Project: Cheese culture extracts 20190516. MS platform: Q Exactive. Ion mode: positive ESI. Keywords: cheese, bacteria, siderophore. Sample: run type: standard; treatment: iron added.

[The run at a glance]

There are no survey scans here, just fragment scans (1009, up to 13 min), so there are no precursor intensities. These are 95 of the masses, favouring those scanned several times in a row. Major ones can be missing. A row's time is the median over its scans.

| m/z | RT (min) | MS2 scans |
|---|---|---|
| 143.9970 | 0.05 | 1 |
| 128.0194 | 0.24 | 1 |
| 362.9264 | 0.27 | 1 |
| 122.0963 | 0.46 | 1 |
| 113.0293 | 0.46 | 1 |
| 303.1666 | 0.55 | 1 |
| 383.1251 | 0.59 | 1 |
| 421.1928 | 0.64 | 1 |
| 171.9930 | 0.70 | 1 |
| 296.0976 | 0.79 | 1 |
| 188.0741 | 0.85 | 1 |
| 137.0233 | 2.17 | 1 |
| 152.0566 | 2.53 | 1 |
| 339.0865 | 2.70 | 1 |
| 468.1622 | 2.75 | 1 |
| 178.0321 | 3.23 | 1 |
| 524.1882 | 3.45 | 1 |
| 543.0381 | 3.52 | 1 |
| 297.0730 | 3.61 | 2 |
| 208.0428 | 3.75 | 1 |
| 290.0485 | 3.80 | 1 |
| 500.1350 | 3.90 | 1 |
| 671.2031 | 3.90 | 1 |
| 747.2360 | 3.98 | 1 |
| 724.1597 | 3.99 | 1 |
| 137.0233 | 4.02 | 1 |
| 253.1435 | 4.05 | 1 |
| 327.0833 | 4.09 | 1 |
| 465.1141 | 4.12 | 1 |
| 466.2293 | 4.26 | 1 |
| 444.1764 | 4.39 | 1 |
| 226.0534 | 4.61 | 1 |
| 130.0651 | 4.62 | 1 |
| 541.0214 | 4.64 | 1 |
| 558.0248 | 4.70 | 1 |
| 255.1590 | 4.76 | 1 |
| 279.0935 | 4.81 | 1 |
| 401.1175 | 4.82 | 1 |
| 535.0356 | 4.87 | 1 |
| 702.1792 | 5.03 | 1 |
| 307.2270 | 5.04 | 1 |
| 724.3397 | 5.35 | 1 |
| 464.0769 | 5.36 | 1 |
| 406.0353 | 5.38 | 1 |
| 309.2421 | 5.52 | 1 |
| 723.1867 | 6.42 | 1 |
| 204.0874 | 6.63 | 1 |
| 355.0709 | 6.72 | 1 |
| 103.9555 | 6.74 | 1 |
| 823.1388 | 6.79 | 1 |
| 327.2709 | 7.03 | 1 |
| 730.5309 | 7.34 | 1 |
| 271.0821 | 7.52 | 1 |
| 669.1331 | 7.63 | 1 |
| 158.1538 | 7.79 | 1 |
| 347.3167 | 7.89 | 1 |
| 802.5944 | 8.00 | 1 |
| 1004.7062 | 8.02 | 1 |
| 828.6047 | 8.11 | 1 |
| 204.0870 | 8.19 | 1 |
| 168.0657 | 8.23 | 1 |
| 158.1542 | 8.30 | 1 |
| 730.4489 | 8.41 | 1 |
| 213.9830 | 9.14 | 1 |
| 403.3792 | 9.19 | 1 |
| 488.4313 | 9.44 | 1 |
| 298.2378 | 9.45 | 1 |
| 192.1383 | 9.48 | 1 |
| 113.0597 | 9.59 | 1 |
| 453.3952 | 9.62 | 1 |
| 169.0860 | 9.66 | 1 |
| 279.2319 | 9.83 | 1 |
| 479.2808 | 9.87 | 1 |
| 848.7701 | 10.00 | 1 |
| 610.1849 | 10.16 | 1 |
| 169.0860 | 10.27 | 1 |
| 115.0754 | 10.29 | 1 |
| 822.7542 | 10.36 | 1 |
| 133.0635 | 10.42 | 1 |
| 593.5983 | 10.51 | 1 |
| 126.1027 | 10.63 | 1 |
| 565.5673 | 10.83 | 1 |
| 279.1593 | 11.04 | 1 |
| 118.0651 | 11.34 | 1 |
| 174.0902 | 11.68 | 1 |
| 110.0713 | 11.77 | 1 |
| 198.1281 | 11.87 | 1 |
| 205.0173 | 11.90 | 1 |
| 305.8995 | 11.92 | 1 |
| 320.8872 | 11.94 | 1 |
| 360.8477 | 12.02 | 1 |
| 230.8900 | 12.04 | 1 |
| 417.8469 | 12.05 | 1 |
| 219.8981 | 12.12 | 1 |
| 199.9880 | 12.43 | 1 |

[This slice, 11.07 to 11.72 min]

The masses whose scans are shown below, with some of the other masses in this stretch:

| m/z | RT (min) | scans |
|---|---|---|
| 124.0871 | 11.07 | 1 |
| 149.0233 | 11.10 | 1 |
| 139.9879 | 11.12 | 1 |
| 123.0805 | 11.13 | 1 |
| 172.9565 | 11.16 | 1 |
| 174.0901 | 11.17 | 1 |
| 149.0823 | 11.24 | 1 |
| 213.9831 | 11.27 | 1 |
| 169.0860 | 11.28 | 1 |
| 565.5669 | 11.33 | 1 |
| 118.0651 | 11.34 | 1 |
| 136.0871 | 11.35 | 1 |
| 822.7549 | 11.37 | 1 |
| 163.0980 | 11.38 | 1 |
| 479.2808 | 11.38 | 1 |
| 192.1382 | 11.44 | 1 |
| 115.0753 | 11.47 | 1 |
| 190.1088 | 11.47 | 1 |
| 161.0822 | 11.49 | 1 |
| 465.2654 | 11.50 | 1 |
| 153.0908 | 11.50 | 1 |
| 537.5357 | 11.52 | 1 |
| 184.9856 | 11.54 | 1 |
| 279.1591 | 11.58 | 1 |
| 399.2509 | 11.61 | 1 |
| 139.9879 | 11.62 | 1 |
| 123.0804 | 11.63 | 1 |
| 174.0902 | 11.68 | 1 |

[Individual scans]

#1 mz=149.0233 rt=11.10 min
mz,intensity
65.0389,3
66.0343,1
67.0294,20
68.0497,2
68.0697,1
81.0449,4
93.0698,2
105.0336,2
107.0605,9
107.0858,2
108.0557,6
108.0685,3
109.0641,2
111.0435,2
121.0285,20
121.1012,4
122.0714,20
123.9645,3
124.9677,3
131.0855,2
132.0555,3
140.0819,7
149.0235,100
Best ion formula, uncertain: C8H5O3+.

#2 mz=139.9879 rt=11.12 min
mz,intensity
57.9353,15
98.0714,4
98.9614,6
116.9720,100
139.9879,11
Probably not a sample metabolite as such: nickel adduct ion, NiC4H6N2+. (p = 0.60)

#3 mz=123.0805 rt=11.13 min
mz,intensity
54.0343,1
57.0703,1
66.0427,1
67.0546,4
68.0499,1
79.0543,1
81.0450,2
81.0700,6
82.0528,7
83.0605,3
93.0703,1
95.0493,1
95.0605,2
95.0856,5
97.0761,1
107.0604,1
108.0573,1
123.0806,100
Composition C8H11O+; not identified further. (p = 0.98) Likely class: Phenols.

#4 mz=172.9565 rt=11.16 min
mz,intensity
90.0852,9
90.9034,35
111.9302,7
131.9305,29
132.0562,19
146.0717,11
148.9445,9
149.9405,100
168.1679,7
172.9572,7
Likely inorganic or metal-containing ion. (p = 0.80)

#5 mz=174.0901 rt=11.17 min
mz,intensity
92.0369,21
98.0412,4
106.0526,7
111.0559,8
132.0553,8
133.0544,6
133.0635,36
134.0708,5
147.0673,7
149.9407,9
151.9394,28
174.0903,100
Small ions: 132.0553 C7H6N3+.

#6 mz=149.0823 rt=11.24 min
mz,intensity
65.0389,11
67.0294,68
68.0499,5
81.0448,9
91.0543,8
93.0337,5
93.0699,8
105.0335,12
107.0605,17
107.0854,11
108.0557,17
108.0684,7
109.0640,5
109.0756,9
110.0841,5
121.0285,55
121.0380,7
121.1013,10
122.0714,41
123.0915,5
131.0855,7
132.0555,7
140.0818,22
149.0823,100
C7H9N4+; most likely C7H8N4 as [M+H]+. No structure assigned. (p = 0.79)

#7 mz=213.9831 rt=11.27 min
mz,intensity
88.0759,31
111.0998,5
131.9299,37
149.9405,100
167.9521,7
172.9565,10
Likely inorganic or metal-containing ion. (p = 0.80)

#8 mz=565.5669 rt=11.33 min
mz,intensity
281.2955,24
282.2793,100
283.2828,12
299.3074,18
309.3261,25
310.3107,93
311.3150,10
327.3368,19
Peaks explained: 310.3107 C20H40NO+, 309.3261 C20H41N2+, 282.2793 C18H36NO+. Likely N-[2-(hexadecanoylamino)ethyl]octadecanamide, CCCCCCCCCCCCCCCCCC(=O)NCCNC(=O)CCCCCCCCCCCCCCC or a close isomer (C36H72N2O2, [M+H]+). (p = 0.73) Likely class: Fatty Acyls.

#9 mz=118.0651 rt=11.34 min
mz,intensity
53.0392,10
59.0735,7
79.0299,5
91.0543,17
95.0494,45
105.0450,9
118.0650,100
Fragments: 91.0543 C7H7+, 53.0392 C4H5+. Composition C8H8N+; not identified further.

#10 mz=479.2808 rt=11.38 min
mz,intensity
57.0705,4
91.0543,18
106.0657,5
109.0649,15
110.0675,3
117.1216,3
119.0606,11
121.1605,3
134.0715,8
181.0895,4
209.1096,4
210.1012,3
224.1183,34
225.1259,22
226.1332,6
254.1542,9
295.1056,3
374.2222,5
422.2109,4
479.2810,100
C31H35N4O+; most likely C31H34N4O as [M+H]+. No structure assigned. (p = 0.88)

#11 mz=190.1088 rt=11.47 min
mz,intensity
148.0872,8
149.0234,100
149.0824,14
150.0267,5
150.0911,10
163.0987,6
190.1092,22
Composition C9H12N5+; not identified further. This ion alone may not settle the call. Much of the strong signal is not assigned to this ion.

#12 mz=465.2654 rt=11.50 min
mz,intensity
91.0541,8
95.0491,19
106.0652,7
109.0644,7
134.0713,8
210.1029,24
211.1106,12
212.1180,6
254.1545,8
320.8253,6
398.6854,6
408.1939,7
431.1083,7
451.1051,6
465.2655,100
Composition C30H33N4O+; not identified further. A better scan would help confirm this. (p = 0.90)

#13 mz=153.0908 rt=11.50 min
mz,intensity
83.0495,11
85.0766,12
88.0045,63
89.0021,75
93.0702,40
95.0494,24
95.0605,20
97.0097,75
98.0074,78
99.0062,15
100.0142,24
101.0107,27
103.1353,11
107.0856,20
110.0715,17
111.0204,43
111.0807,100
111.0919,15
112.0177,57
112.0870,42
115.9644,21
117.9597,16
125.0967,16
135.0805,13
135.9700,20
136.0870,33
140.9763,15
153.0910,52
Best ion formula, uncertain: C9H13O2+. The call may need more than this one scan.

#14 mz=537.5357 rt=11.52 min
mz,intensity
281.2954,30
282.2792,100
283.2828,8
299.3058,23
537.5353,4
[M+H]+ of C34H68N2O2; a weak lead is N-[2-(hexadecanoylamino)ethyl]hexadecanamide, CCCCCCCCCCCCCCCC(=O)NCCNC(=O)CCCCCCCCCCCCCCC or something close to it. (p = 0.68)

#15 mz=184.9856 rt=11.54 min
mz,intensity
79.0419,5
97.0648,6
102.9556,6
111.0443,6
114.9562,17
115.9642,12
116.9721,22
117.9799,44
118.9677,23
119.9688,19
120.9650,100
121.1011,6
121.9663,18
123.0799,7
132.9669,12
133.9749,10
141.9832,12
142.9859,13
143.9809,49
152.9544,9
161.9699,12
Likely inorganic or metal-containing ion. (p = 0.80)

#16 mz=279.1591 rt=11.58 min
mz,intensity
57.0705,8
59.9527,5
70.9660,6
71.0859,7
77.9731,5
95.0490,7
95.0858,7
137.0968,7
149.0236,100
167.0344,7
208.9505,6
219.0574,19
Fragment formulas: 167.0344 C8H7O4+, 149.0236 C8H5O3+, 95.0858 C7H11+, 95.0490 C6H7O+, 71.0859 C5H11+, 57.0705 C4H9+. C16H23O4+; most likely C16H22O4 as [M+H]+. No structure assigned. (p = 0.95) Likely class: Benzene and substituted derivatives.

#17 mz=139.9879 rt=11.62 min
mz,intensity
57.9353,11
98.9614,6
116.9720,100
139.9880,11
Likely inorganic or metal-containing ion. (p = 0.80)

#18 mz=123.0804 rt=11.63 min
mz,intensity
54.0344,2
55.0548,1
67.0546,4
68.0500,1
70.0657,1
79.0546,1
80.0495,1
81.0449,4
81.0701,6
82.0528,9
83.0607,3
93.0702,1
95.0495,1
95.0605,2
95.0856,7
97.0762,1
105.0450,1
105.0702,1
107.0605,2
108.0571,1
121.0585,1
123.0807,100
Composition C8H11O+; not identified further.

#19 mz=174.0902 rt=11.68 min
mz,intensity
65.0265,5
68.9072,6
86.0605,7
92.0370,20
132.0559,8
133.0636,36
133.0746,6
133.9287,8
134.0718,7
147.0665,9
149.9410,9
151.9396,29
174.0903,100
Small ions: 147.0665 C7H7N4+, 134.0718 C7H8N3+, 132.0559 C7H6N3+, 86.0605 C4H8NO+.

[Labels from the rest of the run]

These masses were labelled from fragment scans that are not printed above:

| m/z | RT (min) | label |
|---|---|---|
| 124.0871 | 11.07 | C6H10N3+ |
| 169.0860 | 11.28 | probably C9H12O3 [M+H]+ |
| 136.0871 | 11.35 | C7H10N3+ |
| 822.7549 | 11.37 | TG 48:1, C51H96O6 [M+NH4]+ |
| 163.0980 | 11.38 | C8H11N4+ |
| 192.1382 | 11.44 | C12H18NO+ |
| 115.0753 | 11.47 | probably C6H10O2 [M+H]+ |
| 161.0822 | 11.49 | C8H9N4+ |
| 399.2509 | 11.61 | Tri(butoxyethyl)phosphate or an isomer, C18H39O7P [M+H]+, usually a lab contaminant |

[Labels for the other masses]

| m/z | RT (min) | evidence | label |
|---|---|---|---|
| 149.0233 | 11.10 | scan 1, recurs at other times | tentatively C8H5O3+ (perhaps background, or a peak's tail) |
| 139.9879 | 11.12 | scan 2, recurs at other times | probably a nickel adduct ion (perhaps background, or a peak's tail) |
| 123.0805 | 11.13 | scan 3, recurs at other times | C8H11O+ (perhaps background, or a peak's tail) |
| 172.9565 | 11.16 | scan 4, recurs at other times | probably an inorganic or metal-containing ion (perhaps background, or a peak's tail) |
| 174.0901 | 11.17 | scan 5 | not assigned |
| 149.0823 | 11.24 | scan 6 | probably C7H8N4 [M+H]+ |
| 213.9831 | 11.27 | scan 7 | probably an inorganic or metal-containing ion |
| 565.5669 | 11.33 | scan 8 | likely N-[2-(hexadecanoylamino)ethyl]octadecanamide or an isomer, C36H72N2O2 [M+H]+, usually a lab contaminant |
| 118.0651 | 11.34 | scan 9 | probably C8H8N+ |
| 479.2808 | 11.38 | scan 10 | probably C31H34N4O [M+H]+ |
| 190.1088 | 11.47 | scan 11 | probably C9H12N5+ (the spectrum may be mixed) |
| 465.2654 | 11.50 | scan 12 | probably C30H33N4O+ |
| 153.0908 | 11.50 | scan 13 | tentatively C9H13O2+ |
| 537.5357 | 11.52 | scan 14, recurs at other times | tentatively N-[2-(hexadecanoylamino)ethyl]hexadecanamide or an isomer, C34H68N2O2 [M+H]+, usually a lab contaminant (perhaps background, or a peak's tail) |
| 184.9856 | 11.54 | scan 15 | probably an inorganic or metal-containing ion |
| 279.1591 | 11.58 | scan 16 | probably C16H22O4 [M+H]+ |
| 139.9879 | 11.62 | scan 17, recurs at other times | probably an inorganic or metal-containing ion (perhaps background, or a peak's tail) |
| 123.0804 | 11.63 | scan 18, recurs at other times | probably C8H11O+ (perhaps background, or a peak's tail) |
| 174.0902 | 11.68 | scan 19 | not assigned |